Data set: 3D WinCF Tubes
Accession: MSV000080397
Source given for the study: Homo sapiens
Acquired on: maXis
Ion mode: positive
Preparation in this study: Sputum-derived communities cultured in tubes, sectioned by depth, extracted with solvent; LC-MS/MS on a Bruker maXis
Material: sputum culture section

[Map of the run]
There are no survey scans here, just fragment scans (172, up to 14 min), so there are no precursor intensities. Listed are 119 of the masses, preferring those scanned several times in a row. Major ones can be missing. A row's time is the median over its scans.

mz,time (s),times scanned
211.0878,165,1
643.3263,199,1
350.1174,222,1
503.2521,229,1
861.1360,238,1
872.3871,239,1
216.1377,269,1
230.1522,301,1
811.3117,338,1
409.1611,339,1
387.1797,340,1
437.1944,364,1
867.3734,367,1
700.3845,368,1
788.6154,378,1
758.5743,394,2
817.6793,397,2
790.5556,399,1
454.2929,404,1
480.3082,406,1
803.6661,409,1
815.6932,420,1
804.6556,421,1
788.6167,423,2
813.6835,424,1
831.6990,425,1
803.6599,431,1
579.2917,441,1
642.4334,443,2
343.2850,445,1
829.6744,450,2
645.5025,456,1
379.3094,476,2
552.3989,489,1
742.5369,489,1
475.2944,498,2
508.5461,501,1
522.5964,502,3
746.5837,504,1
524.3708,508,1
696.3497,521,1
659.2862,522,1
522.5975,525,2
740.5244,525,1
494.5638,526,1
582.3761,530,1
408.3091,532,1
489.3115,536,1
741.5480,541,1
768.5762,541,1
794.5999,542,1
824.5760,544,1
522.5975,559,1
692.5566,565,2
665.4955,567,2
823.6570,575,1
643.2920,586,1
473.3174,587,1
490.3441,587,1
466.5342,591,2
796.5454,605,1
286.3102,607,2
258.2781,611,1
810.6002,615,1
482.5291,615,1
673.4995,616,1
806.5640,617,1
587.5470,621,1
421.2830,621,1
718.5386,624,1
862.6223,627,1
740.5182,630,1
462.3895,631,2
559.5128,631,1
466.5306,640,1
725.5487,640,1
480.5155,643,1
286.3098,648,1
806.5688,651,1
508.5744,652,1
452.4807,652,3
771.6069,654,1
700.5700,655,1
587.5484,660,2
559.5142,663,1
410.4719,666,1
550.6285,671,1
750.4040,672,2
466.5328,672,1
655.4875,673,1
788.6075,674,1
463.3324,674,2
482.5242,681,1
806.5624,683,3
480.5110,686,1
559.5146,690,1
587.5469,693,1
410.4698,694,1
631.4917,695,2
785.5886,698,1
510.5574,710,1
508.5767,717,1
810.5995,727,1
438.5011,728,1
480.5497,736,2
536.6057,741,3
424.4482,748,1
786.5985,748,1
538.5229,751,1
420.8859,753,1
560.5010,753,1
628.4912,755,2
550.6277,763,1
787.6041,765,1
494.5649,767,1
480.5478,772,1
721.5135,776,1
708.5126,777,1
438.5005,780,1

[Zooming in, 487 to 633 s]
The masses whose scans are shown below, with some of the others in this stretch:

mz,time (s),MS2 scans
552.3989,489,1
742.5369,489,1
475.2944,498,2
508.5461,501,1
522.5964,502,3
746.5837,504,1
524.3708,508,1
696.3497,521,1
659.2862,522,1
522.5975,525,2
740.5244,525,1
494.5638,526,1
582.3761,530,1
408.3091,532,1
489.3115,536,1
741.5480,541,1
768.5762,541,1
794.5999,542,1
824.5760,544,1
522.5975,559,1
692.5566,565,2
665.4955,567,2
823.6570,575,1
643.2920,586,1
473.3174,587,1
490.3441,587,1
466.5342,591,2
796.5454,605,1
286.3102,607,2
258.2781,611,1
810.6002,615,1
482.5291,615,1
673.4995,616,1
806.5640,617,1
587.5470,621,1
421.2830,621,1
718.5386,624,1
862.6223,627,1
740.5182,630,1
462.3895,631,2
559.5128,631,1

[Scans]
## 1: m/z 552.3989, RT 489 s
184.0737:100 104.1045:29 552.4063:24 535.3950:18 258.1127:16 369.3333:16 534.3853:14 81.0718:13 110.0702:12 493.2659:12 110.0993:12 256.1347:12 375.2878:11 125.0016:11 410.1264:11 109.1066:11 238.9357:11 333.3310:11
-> Ion formula probably C28H59NO7P+. Estimated probability 0.59.
Assigned peaks: 369.3333 C23H45O3+; 534.3853 C28H57NO6P+ (loss of H2O); 552.4063 C28H59NO7P+ (precursor)

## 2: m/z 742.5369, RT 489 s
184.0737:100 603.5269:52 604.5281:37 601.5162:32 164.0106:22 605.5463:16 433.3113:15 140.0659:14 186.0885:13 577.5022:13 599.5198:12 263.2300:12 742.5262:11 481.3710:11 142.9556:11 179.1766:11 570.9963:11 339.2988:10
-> Ion formula probably C41H77NO8P+. Estimated probability 0.88. Class: Glycerophospholipids.
Assigned peaks: 164.0106 C4H7NO4P+; 186.0885 C5H17NO4P+; 601.5162 C39H69O4+; 604.5281 C38H70NO4+; 605.5463 C39H73O4+

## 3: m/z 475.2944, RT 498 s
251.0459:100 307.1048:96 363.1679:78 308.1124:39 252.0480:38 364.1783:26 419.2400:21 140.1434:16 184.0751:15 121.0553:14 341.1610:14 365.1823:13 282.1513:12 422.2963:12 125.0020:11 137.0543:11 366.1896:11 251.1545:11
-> Ion formula probably C28H44O4P+. A better scan would help confirm this. Some main peaks are unassigned, so the spectrum may be mixed.

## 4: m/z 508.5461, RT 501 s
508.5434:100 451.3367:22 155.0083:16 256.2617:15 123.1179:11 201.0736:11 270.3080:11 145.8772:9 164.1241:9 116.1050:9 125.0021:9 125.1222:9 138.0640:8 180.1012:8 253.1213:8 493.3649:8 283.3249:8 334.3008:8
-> Ion formula probably C34H70NO+. A better scan would help confirm this.

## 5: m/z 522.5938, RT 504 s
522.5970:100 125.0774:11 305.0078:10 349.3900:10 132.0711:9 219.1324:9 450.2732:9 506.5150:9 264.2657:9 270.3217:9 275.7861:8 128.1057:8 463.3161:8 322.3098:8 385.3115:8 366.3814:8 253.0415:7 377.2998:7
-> Ion formula probably C36H76N+. A better scan would help confirm this.

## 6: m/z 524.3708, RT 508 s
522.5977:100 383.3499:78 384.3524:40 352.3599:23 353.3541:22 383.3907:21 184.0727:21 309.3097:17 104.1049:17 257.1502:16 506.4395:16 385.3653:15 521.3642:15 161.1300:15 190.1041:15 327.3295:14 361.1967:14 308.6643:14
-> Ion formula probably C26H55NO7P+.

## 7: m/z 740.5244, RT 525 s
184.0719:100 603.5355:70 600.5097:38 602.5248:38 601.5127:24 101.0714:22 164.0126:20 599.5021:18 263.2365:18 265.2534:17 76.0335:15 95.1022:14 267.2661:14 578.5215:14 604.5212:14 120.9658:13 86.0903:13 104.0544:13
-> Ion formula probably C41H75NO8P+. Estimated probability 0.88. Class: Glycerophospholipids.
Assigned peaks: 263.2365 C18H31O+; 265.2534 C18H33O+; 267.2661 C18H35O+; 599.5021 C39H67O4+; 600.5097 C35H71NO4P+; 603.5355 C39H71O4+

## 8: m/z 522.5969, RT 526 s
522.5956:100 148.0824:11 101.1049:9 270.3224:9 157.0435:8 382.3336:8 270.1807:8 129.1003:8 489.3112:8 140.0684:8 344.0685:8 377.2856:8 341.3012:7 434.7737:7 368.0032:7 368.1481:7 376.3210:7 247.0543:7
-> Ion formula probably C36H76N+.

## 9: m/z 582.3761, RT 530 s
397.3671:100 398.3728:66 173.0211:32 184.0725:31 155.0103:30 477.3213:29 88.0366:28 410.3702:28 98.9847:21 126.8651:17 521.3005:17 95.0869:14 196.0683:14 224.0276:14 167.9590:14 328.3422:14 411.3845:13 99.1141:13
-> A weak lead: LPS 22:0, C28H56NO9P, [M+H]+. Estimated probability 0.54.
Assigned peaks: 98.9847 H4O4P+; 155.0103 C3H8O5P+; 173.0211 C3H10O6P+; 397.3671 C25H49O3+; 411.3845 C26H51O3+; 477.3213 C28H45O6+

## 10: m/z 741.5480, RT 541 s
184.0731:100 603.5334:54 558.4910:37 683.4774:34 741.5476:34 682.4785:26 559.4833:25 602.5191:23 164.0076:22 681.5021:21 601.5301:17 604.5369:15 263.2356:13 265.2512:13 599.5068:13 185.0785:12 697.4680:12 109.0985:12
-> Ion formula probably C39H79N2NaO7P+. A better scan would help confirm this. Estimated probability 0.72.
Assigned peaks: 164.0076 C2H8NNaO4P+; 682.4785 C36H70NNaO7P+ (loss of C3H9N); 741.5476 C39H79N2NaO7P+ (precursor)

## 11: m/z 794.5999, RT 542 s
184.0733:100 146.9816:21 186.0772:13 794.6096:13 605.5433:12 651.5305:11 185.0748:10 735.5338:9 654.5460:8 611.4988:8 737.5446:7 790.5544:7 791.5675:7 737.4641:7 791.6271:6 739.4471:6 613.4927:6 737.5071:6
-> C46H85NO7P+; most likely C46H84NO7P as [M+H]+. No structure assigned. Estimated probability 0.72. Class: Glycerophospholipids. A better scan would help confirm this.
Assigned peaks: 735.5338 C43H76O7P+ (loss of C3H9N); 737.5446 C43H78O7P+ (loss of C3H7N); 794.6096 C46H85NO7P+ (precursor)

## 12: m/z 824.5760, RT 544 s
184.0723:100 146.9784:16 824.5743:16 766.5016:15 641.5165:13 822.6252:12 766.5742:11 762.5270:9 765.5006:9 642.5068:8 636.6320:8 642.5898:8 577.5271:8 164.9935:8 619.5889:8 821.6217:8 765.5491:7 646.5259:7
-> A weak lead: PC 38:5;O, C46H82NO9P, [M+H]+. Estimated probability 0.70.
Assigned peaks: 164.9935 C4H6O5P+; 577.5271 C34H74O4P+; 765.5006 C43H74O9P+ (loss of C3H9N); 766.5016 C42H73NO9P+ (loss of C4H10); 824.5743 C46H83NO9P+ (precursor)

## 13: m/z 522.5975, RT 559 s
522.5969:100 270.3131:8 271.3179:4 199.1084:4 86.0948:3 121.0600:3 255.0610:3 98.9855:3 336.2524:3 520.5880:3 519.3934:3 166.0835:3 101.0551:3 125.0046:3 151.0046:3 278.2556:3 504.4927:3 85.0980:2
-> Ion formula probably C36H76N+.

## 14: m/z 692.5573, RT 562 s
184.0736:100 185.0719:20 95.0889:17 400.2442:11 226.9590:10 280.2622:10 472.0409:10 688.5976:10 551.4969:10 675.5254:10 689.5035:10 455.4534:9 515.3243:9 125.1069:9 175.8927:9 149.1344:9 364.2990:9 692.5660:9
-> ether phosphatidylcholine; PC O-30:0; C38H78NO7P; [M+H]+.
Assigned peaks: 280.2622 C18H34NO+; 400.2442 C17H39NO7P+; 675.5254 C38H76O7P+ (loss of NH3)

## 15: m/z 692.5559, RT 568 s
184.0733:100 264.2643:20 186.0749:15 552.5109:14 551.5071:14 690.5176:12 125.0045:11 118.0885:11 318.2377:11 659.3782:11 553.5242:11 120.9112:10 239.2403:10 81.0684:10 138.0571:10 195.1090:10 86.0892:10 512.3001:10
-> ether phosphatidylcholine; PC O-30:0; C38H78NO7P; [M+H]+.
Assigned peaks: 81.0684 C6H9+

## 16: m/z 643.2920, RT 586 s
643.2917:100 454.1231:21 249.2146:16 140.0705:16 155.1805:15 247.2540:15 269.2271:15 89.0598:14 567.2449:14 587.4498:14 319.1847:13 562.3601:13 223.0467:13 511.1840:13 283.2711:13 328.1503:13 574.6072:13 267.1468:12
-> Ion formula probably C33H50NaO7P2+. This ion alone may not settle the call.

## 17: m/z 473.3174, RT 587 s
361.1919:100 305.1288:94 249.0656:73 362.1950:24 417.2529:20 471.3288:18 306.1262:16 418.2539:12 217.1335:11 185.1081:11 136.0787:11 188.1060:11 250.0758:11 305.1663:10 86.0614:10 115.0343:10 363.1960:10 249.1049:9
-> C29H46O3P+; most likely C29H45O3P as [M+H]+. No structure assigned. Estimated probability 0.87.
Assigned peaks: 249.0656 C13H14O3P+; 305.1288 C17H22O3P+; 361.1919 C21H30O3P+; 417.2529 C25H38O3P+ (loss of C4H8)
Candidates for C29H45O3P [M+H]+, with the chance of each: CC(C)(C)c1ccc(OP(C)(=O)Oc2ccc(C(C)(C)C)cc2C(C)(C)C)c(C(C)(C)C)c1, p=25%; bis(2,4-ditert-butylphenyl) methyl phosphite, COP(Oc1ccc(C(C)(C)C)cc1C(C)(C)C)Oc1ccc(C(C)(C)C)cc1C(C)(C)C, p=14%; Cc1cc(C(C)(C)C)c(OP(O)Oc2ccc(C(C)(C)C)cc2C(C)(C)C)c(C(C)(C)C)c1, p=11%; other, p=50%

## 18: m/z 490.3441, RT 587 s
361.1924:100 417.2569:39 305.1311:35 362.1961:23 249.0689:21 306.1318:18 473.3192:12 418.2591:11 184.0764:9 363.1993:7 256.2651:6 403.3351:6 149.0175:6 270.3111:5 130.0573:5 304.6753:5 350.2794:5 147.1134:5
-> Elutes with scan 17, and together they fit one molecule, C29H45O3P, as [M+H]+ there and [M+NH4]+ here. Going by this scan only: Ion formula probably C31H44N3O2+. A better scan would help confirm this.

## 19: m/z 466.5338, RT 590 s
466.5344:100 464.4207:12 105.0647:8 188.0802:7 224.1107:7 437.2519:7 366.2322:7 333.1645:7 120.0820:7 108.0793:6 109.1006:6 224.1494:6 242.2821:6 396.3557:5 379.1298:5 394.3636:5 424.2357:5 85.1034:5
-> Ion formula probably C32H68N+. A better scan would help confirm this.

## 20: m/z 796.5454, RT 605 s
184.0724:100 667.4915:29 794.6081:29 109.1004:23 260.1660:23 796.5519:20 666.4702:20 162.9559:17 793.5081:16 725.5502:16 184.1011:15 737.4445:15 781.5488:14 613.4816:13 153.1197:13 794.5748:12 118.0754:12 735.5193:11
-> Ion formula probably C44H79NO9P+. Estimated probability 0.57.
Assigned peaks: 109.1004 C8H13+; 796.5519 C44H79NO9P+ (precursor)

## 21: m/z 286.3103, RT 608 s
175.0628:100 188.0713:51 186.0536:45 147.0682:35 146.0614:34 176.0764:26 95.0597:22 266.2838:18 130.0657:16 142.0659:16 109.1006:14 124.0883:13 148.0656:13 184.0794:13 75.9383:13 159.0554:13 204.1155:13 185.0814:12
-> No annotation.

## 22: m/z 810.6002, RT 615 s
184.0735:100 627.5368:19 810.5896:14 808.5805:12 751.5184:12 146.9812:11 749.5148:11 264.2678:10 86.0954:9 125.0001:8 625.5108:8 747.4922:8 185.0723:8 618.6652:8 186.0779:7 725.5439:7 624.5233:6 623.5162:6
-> C46H85NO8P+; most likely C46H84NO8P as [M+H]+. No structure assigned. Estimated probability 0.92.
Assigned peaks: 86.0954 C5H12N+; 125.0001 C2H6O4P+; 264.2678 C18H34N+; 623.5162 C38H72O4P+; 625.5108 C34H74O7P+; 627.5368 C41H71O4+; 725.5439 C42H78O7P+ (loss of C4H7NO); 751.5184 C43H76O8P+ (loss of C3H9N); 810.5896 C46H85NO8P+ (precursor)

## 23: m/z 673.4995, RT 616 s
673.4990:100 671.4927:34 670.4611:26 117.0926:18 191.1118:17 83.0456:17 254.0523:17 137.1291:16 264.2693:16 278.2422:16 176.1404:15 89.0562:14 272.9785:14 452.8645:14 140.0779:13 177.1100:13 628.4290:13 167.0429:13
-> Ion formula probably C39H70NaO7+. This ion alone may not settle the call.

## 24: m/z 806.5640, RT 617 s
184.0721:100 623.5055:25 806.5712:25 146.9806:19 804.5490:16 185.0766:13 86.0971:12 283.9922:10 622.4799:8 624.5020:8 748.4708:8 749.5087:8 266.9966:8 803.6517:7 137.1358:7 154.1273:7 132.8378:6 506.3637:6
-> Ion formula probably C46H81NO8P+. Estimated probability 0.57.
Assigned peaks: 86.0971 C5H12N+; 283.9922 C10H7NO7P+; 623.5055 C41H67O4+; 749.5087 C43H74O8P+ (loss of C3H7N); 806.5712 C46H81NO8P+ (precursor)

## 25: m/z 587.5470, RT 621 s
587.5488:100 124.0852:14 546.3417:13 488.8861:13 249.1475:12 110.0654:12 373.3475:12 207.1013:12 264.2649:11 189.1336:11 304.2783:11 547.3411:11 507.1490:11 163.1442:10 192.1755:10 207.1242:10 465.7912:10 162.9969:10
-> Ion formula probably C36H72N2NaO2+. This ion alone may not settle the call.

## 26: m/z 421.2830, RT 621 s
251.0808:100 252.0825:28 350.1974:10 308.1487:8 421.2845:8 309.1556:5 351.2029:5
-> C27H37N2O2+; most likely C27H36N2O2 as [M+H]+. No structure assigned. Estimated probability 0.96.
Assigned peaks: 251.0808 C15H11N2O2+; 421.2845 C27H37N2O2+ (precursor)
Candidates for C27H36N2O2 [M+H]+, with the chance of each: 1-(2-ethylhexylamino)-4-(pentylamino)anthracene-9,10-dione, CCCCCNc1ccc(NCC(CC)CCCC)c2c1C(=O)c1ccccc1C2=O, p=10%; CCCCCCCCNc1ccc(NCCCCC)c2c1C(=O)c1ccccc1C2=O (in silico), p=9%; CCCCC(CC)CNc1ccc(NCCC(C)C)c2c1C(=O)c1ccccc1C2=O, p=9%; other, p=72%

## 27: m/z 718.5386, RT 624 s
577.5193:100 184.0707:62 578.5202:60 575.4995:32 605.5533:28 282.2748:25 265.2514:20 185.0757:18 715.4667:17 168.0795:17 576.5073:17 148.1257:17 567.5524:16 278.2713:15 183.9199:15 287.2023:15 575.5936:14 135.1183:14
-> Composition C39H77NO8P+; not identified further. Estimated probability 0.98. Class: Glycerophospholipids.
Assigned peaks: 168.0795 C12H10N+; 265.2514 C18H33O+; 575.4995 C37H67O4+; 576.5073 C33H71NO4P+; 577.5193 C37H69O4+; 578.5202 C33H73NO4P+

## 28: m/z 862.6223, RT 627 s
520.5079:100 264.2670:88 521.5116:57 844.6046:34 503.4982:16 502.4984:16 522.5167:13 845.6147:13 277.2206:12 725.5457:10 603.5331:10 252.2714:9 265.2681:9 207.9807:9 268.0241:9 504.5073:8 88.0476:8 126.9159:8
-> A weak lead: Hex2Cer 34:1;O2, C46H87NO13, [M+H]+. Estimated probability 0.58.
Assigned peaks: 264.2670 C18H34N+; 502.4984 C34H64NO+; 520.5079 C34H66NO2+; 603.5331 C39H71O4+; 844.6046 C46H86NO12+ (loss of H2O)

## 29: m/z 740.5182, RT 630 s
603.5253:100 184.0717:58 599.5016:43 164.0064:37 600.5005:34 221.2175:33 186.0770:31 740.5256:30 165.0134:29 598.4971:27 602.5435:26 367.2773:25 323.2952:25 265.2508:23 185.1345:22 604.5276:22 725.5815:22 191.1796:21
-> Ion formula probably C41H75NO8P+. Estimated probability 0.54.
Assigned peaks: 186.0770 C8H12NO4+; 191.1796 C14H23+; 265.2508 C18H33O+; 323.2952 C21H39O2+; 599.5016 C39H67O4+; 740.5256 C41H75NO8P+ (precursor)

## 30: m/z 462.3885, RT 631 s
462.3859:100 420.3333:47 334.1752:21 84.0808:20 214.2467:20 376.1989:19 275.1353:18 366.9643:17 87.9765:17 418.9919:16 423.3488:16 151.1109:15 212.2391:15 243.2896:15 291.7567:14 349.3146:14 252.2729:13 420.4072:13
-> Ion formula probably C27H53NNaO3+. This ion alone may not settle the call. Some main peaks are unassigned, so the spectrum may be mixed.

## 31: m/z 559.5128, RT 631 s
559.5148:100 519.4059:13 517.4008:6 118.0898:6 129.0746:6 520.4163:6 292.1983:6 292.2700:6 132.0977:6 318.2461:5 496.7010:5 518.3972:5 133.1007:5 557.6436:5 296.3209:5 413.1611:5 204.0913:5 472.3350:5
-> Ion formula probably C34H68N2NaO2+. This ion alone may not settle the call.

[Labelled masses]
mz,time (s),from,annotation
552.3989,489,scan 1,tentatively C28H59NO7P+
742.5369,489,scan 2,tentatively C41H77NO8P+
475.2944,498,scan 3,tentatively C28H44O4P+ (the spectrum may be mixed)
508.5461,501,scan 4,tentatively C34H70NO+
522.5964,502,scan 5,tentatively C36H76N+
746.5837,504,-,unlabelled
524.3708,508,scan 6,tentatively C26H55NO7P+
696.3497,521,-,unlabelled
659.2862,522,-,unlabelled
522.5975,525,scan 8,tentatively C36H76N+
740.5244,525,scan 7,tentatively C41H75NO8P+
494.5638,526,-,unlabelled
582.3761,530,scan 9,"tentatively LPS 22:0, C28H56NO9P [M+H]+"
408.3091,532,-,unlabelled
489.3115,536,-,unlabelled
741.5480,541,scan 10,tentatively C39H79N2NaO7P+
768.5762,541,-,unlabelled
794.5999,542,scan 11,probably C46H84NO7P [M+H]+
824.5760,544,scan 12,"tentatively PC 38:5;O, C46H82NO9P [M+H]+"
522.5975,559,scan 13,tentatively C36H76N+
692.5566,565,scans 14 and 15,"PC O-30:0, C38H78NO7P [M+H]+"
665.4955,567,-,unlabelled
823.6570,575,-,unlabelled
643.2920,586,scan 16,tentatively C33H50NaO7P2+
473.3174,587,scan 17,probably C29H45O3P [M+H]+
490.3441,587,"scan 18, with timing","tentatively C31H44N3O2+, though it may just be [M+NH4]+ of the molecule that gives 473.3174 (C29H45O3P)"
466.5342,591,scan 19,tentatively C32H68N+
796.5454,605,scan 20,tentatively C44H79NO9P+
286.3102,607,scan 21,unlabelled
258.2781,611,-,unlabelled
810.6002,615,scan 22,probably C46H84NO8P [M+H]+
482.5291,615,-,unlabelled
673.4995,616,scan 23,tentatively C39H70NaO7+
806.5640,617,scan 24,tentatively C46H81NO8P+
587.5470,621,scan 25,tentatively C36H72N2NaO2+
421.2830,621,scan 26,probably C27H36N2O2 [M+H]+
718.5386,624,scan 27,C39H77NO8P+
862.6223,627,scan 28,"tentatively Hex2Cer 34:1;O2, C46H87NO13 [M+H]+"
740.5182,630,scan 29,tentatively C41H75NO8P+
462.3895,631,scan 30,tentatively C27H53NNaO3+ (the spectrum may be mixed)
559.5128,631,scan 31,tentatively C34H68N2NaO2+